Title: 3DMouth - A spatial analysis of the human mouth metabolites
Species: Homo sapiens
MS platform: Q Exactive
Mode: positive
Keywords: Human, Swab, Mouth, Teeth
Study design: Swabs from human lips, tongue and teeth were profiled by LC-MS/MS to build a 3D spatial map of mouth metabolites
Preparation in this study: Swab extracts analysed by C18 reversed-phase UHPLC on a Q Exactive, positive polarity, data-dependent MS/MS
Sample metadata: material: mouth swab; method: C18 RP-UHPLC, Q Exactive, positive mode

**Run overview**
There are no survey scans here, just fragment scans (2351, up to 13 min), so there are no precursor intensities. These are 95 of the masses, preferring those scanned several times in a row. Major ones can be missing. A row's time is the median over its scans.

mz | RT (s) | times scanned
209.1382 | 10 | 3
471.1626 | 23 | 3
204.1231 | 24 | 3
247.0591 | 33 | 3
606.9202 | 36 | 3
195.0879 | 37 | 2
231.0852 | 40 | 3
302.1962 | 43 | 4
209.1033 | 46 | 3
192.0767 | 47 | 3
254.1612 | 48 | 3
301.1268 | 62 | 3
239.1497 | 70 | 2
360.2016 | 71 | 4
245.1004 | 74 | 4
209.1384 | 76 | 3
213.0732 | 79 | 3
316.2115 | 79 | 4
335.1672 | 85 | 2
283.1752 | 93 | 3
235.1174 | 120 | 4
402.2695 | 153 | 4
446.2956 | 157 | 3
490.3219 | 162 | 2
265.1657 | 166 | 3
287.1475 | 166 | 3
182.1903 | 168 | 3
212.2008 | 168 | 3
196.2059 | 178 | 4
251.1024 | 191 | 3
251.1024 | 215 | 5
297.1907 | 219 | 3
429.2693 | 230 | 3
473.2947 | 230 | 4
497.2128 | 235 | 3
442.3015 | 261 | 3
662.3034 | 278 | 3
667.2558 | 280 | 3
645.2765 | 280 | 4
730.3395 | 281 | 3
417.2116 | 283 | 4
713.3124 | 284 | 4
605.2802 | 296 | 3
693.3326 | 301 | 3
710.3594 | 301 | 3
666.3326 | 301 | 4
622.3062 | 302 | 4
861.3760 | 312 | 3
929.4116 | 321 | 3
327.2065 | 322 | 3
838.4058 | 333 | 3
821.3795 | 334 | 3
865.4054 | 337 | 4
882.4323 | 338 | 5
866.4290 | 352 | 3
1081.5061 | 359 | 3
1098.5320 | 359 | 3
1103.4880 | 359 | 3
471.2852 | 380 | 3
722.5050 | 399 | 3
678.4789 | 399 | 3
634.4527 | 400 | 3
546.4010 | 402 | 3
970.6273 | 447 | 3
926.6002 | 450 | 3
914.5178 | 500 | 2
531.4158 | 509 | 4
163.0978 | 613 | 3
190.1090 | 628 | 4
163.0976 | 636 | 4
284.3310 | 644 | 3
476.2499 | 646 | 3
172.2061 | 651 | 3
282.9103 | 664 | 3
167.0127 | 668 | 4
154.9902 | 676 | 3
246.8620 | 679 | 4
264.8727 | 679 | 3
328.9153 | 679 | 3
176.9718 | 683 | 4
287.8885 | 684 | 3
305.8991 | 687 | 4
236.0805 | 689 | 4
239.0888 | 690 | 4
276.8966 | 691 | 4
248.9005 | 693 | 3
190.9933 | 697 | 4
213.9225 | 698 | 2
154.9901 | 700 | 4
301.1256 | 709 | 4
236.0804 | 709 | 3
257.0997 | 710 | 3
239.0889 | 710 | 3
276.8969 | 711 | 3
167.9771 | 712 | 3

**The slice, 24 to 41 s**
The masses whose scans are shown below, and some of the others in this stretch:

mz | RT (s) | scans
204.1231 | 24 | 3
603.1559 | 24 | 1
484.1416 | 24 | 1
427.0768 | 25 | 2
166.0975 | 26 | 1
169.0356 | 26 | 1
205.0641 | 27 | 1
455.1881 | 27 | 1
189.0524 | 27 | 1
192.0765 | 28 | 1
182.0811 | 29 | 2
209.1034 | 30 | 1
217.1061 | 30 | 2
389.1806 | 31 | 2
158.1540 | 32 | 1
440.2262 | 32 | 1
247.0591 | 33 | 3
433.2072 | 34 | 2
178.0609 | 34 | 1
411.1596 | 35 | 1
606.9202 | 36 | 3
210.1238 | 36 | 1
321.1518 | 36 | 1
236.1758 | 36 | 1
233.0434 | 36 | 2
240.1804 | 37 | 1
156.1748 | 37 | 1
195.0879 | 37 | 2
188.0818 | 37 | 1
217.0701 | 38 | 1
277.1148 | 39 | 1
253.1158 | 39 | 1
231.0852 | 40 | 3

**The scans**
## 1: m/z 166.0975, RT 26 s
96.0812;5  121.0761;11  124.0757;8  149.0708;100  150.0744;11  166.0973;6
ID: Ion C8H12N3O+, likely [M+H]+ of C8H11N3O; structure open.
Chance of each structure for C8H11N3O [M+H]+:
25% (3-amino-4-methylphenyl)urea, Cc1ccc(NC(N)=O)cc1N
11% (5-amino-2-methylphenyl)urea, Cc1ccc(N)cc1NC(N)=O
3% (3-amino-2-methylphenyl)urea, Cc1c(N)cccc1NC(N)=O
61% something else
Annotated peaks:
m/z 96.0812 C6H10N+ loss of C2H2N2O
m/z 121.0761 C7H9N2+ loss of CH3NO
m/z 124.0757 C7H10NO+ loss of CH2N2
m/z 149.0708 C8H9N2O+ loss of NH3
m/z 166.0973 precursor

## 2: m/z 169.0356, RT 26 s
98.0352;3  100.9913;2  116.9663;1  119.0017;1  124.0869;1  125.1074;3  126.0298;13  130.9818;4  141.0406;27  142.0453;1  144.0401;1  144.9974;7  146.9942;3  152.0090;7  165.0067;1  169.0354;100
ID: [M+H]+ of C5H4N4O3; best candidate, uncertain: Uric acid, O=c1[nH]c(=O)c2[nH]c(O)nc2[nH]1. Class: Imidazopyrimidines. A better scan would help confirm this.
Chance of each structure for C5H4N4O3 [M+H]+:
58% Uric acid, O=c1[nH]c(=O)c2[nH]c(O)nc2[nH]1
11% 2,4-dihydro-1H-pyrazolo[4,3-d]pyrimidine-3,5,7-trione, O=c1[nH]c(=O)c2[nH][nH]c(=O)c2[nH]1
31% something else
Annotated peaks:
m/z 98.0352 C3H4N3O+ loss of C2HNO2
m/z 126.0298 C4H4N3O2+ loss of HNCO
m/z 141.0406 C4H5N4O2+ loss of CO
m/z 169.0354 precursor

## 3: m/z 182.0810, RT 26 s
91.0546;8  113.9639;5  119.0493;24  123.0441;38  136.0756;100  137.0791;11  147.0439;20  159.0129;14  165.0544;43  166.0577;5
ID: [M+H]+ of Tyrosine (C9H11NO3); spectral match. NC(Cc1ccc(O)cc1)C(=O)O Regioisomers cannot be ruled out by MS2.
Annotated peaks:
m/z 91.0546 C7H7+ loss of C2H5NO3
m/z 119.0493 C8H7O+ loss of CH5NO2
m/z 123.0441 C7H7O2+ loss of C2H5NO
m/z 136.0756 C8H10NO+ loss of CH2O2
m/z 147.0439 C9H7O2+ loss of H2O + NH3
m/z 165.0544 C9H9O3+ loss of NH3

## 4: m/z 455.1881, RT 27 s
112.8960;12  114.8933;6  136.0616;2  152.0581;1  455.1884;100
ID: Ion formula C20H32NaO10+; adduct and structure open. This ion alone may not settle the call.

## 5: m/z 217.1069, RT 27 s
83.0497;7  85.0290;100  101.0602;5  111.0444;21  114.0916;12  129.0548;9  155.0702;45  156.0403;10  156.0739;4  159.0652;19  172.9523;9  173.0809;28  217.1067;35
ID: [M+Na]+ of C9H14N4O; best candidate, uncertain: Azimexon, CC(C)(N1CC1C#N)N1CC1C(N)=O. A better scan would help confirm this.
Chance of each structure for C9H14N4O [M+Na]+:
56% Azimexon, CC(C)(N1CC1C#N)N1CC1C(N)=O
44% something else
Annotated peaks:
m/z 83.0497 C5H7O+ loss of C4H7N4Na
m/z 114.0916 C6H12NO+ loss of C3H2N3Na
m/z 217.1067 precursor

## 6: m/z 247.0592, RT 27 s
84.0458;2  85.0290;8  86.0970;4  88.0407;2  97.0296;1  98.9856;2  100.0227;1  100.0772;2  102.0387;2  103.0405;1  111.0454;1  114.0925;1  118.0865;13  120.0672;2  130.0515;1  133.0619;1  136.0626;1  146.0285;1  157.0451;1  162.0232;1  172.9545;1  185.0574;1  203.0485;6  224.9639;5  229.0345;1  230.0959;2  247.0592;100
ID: Best ion formula, uncertain: C9H12KN4O2+. This ion alone may not settle the call.

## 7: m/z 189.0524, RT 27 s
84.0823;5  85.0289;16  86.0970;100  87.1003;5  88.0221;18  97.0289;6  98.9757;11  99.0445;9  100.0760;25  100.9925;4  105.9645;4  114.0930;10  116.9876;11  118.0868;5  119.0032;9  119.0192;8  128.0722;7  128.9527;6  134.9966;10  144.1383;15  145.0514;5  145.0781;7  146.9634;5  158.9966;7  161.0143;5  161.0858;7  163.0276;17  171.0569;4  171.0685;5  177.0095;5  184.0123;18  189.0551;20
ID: Unknown.

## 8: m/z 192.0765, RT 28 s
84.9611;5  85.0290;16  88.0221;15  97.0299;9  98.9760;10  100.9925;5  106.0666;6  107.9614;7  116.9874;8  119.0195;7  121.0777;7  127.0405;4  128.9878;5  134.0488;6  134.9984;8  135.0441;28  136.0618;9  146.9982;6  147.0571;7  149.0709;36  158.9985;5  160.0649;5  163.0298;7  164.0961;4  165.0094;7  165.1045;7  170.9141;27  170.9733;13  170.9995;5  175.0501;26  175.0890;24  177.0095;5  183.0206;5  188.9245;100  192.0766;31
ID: Ion formula C9H10N3O2+; adduct and structure open. A better scan would help confirm this. Much of the strong signal is not assigned to this ion.

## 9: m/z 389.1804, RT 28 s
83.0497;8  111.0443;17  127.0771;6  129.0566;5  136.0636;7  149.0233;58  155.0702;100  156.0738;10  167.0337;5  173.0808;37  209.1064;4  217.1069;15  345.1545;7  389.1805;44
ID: [M+H]+ of C18H28O9; best candidate, uncertain: 1,4,7,14,17-pentaoxacyclotricosane-8,13,18,23-tetrone, O=C1CCCCC(=O)OCCOC(=O)CCCCC(=O)OCCOCCO1.
Chance of each structure for C18H28O9 [M+H]+:
65% 1,4,7,14,17-pentaoxacyclotricosane-8,13,18,23-tetrone, O=C1CCCCC(=O)OCCOC(=O)CCCCC(=O)OCCOCCO1
35% something else
Annotated peaks:
m/z 83.0497 C5H7O+
m/z 111.0443 C6H7O2+
m/z 127.0771 C7H11O2+
m/z 129.0566 C6H9O3+
m/z 149.0233 C8H5O3+
m/z 167.0337 C8H7O4+
m/z 217.1069 C10H17O5+ loss of C8H12O4
m/z 345.1545 C16H25O8+ loss of C2H4O
m/z 389.1805 precursor

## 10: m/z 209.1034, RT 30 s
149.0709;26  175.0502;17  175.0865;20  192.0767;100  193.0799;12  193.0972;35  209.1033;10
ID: Ion C9H13N4O2+, likely [M+H]+ of C9H12N4O2; structure open.
Chance of each structure for C9H12N4O2 [M+H]+:
41% [3-(carbamoylamino)-4-methylphenyl]urea, Cc1ccc(NC(N)=O)cc1NC(N)=O
3% [3-(carbamoylamino)-2-methylphenyl]urea, Cc1c(NC(N)=O)cccc1NC(N)=O
56% something else
Annotated peaks:
m/z 149.0709 C8H9N2O+ loss of CH4N2O
m/z 192.0767 C9H10N3O2+ loss of NH3
m/z 209.1033 precursor

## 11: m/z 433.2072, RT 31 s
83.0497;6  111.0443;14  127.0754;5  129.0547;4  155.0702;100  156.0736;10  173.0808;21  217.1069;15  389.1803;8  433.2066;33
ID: [M+H]+ of C20H32O10; best candidate, uncertain: 1,4,7,14,17,20-hexaoxacyclohexacosane-8,13,21,26-tetrone, O=C1CCCCC(=O)OCCOCCOC(=O)CCCCC(=O)OCCOCCO1. Class: Carboxylic acids and derivatives.
Chance of each structure for C20H32O10 [M+H]+:
67% 1,4,7,14,17,20-hexaoxacyclohexacosane-8,13,21,26-tetrone, O=C1CCCCC(=O)OCCOCCOC(=O)CCCCC(=O)OCCOCCO1
33% something else
Annotated peaks:
m/z 83.0497 C5H7O+
m/z 111.0443 C6H7O2+
m/z 127.0754 C7H11O2+
m/z 129.0547 C6H9O3+
m/z 217.1069 C10H17O5+
m/z 389.1803 C18H29O9+ loss of C2H4O
m/z 433.2066 precursor

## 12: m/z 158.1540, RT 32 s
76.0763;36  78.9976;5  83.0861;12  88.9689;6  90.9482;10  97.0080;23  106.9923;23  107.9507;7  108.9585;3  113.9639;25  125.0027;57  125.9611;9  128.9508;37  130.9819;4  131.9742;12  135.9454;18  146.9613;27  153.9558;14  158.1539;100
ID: Ion C9H20NO+, likely [M+H]+ of C9H19NO; structure open. Much of the strong signal is not assigned to this ion.

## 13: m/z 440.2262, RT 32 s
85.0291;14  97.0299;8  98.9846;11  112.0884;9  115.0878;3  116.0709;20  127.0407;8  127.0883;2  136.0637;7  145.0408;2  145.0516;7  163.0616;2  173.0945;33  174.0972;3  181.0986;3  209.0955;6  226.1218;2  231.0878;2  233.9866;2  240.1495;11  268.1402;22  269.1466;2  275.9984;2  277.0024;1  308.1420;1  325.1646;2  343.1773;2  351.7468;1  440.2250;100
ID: Ion C18H30N7O6+, likely [M+H]+ of C18H29N7O6; structure open. Class: Polypeptides.
Chance of each structure for C18H29N7O6 [M+H]+:
18% N=C(N)NCCCC(NC(=O)C1CCC(=O)N1)C(=O)NCC(=O)N1CCCC1C(=O)O (in silico)
82% something else
Annotated peaks:
m/z 85.0291 C4H5O2+
m/z 97.0299 C5H5O2+
m/z 112.0884 C5H10N3+
m/z 115.0878 C5H11N2O+
m/z 116.0709 C5H10NO2+
m/z 127.0407 C6H7O3+
m/z 127.0883 C6H11N2O+
m/z 145.0408 C8H5N2O+
m/z 181.0986 C9H13N2O2+
m/z 240.1495 C15H18N3+
m/z 268.1402 C11H18N5O3+ loss of C7H12N2O3
m/z 269.1466 C8H21N4O6+ loss of C10H9N3
m/z 440.2250 precursor

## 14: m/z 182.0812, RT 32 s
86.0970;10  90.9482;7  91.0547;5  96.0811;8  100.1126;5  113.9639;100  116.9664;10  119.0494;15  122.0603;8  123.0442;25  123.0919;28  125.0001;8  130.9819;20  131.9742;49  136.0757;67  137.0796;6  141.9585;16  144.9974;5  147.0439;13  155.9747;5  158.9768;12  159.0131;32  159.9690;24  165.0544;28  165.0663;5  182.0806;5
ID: Ion formula C9H12NO3+; adduct and structure open. Much of the strong signal is not assigned to this ion.

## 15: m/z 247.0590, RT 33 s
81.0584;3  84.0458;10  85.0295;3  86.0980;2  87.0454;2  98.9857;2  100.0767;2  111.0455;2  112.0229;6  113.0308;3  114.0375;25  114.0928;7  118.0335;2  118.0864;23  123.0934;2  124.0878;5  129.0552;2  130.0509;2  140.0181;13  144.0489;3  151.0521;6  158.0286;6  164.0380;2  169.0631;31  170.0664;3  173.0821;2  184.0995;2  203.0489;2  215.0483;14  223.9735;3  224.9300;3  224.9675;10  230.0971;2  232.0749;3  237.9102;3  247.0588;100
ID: Appears at about the same time as scan 10, and together they fit one molecule, C9H12N4O2, as [M+H]+ there and [M+K]+ here. From this scan alone: By mass alone: 118.0864 C5H12NO2+, 87.0454 C4H7O2+, 86.0980 C5H12N+, 85.0295 C4H5O2+, 84.0458 C4H6NO+. Possible markers: 84.0458 (glutamate or glutamine fragment).

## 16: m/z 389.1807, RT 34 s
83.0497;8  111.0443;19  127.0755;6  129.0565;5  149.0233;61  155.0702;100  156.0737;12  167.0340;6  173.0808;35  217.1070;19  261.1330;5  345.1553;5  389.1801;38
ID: [M+H]+ of C18H28O9; best candidate, uncertain: 1,4,7,14,17-pentaoxacyclotricosane-8,13,18,23-tetrone, O=C1CCCCC(=O)OCCOC(=O)CCCCC(=O)OCCOCCO1.
Chance of each structure for C18H28O9 [M+H]+:
65% 1,4,7,14,17-pentaoxacyclotricosane-8,13,18,23-tetrone, O=C1CCCCC(=O)OCCOC(=O)CCCCC(=O)OCCOCCO1
35% something else
Annotated peaks:
m/z 83.0497 C5H7O+
m/z 111.0443 C6H7O2+
m/z 127.0755 C7H11O2+
m/z 129.0565 C6H9O3+
m/z 149.0233 C8H5O3+
m/z 167.0340 C8H7O4+
m/z 217.1070 C10H17O5+ loss of C8H12O4
m/z 261.1330 C12H21O6+ loss of C6H8O3
m/z 345.1553 C16H25O8+ loss of C2H4O
m/z 389.1801 precursor

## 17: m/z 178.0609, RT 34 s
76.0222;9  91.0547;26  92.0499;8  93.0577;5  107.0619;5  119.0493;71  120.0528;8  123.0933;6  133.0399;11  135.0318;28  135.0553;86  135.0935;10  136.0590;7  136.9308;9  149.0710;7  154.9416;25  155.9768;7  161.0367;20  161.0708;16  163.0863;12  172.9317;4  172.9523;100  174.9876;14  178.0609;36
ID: Ion formula C8H8N3O2+; adduct and structure open.

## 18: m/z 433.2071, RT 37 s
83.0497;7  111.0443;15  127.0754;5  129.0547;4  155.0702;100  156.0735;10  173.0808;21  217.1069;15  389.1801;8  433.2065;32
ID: [M+H]+ of C20H32O10; best candidate, uncertain: 1,4,7,14,17,20-hexaoxacyclohexacosane-8,13,21,26-tetrone, O=C1CCCCC(=O)OCCOCCOC(=O)CCCCC(=O)OCCOCCO1. Class: Carboxylic acids and derivatives.
Chance of each structure for C20H32O10 [M+H]+:
67% 1,4,7,14,17,20-hexaoxacyclohexacosane-8,13,21,26-tetrone, O=C1CCCCC(=O)OCCOCCOC(=O)CCCCC(=O)OCCOCCO1
33% something else
Annotated peaks:
m/z 83.0497 C5H7O+
m/z 111.0443 C6H7O2+
m/z 127.0754 C7H11O2+
m/z 129.0547 C6H9O3+
m/z 217.1069 C10H17O5+
m/z 389.1801 C18H29O9+ loss of C2H4O
m/z 433.2065 precursor

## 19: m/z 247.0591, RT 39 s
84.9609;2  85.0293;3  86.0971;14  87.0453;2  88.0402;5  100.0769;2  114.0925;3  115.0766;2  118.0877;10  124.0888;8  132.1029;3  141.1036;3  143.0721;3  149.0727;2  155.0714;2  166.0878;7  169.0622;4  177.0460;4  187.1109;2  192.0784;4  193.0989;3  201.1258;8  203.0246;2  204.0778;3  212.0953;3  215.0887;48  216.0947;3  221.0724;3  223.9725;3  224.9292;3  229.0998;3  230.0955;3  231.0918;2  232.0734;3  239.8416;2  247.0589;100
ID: Elutes with scan 10, and together they fit one molecule, C9H12N4O2, as [M+H]+ there and [M+K]+ here. So this ion is probably C9H12KN4O2+.

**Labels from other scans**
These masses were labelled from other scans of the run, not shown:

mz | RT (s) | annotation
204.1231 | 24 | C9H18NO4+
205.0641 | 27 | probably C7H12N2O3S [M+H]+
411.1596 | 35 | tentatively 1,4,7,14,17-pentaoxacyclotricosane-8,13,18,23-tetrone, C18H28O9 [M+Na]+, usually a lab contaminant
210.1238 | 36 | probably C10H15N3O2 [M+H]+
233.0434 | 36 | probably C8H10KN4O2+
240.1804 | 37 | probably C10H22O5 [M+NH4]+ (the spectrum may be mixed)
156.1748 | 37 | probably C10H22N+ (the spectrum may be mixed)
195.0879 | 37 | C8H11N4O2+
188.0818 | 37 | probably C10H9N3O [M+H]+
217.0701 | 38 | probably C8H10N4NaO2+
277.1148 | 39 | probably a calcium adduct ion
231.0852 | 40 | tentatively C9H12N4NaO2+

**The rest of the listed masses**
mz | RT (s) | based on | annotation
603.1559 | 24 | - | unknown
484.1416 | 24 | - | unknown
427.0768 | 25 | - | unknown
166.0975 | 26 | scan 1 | probably C8H11N3O [M+H]+
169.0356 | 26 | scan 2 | tentatively Uric acid, C5H4N4O3 [M+H]+
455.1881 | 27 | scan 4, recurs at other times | probably C20H32NaO10+ (perhaps background, or a peak's tail)
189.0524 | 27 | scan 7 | unknown
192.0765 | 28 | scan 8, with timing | probably [M+H-NH3]+ of the molecule that gives 209.1034 (C9H12N4O2)
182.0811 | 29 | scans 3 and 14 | putatively Tyrosine, C9H11NO3 [M+H]+
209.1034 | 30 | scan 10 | probably C9H12N4O2 [M+H]+
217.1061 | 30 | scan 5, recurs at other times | tentatively Azimexon, C9H14N4O [M+Na]+ (perhaps background, or a peak's tail)
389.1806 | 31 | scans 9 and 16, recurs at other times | tentatively 1,4,7,14,17-pentaoxacyclotricosane-8,13,18,23-tetrone, C18H28O9 [M+H]+, usually a lab contaminant (perhaps background, or a peak's tail)
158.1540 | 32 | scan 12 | probably C9H19NO [M+H]+ (the spectrum may be mixed)
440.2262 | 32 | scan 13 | probably C18H29N7O6 [M+H]+
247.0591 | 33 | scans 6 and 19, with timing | probably [M+K]+ of the molecule that gives 209.1034 (C9H12N4O2)
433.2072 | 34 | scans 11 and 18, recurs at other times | tentatively 1,4,7,14,17,20-hexaoxacyclohexacosane-8,13,21,26-tetrone, C20H32O10 [M+H]+, usually a lab contaminant (perhaps background, or a peak's tail)
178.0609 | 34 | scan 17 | probably C8H8N3O2+
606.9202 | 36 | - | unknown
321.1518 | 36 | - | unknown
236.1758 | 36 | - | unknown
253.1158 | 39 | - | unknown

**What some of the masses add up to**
- At 30 s, 3 masses probably come from one molecule, C9H12N4O2: 209.1034 [M+H]+, 247.0591 [M+K]+ and 192.0765 [M+H-NH3]+.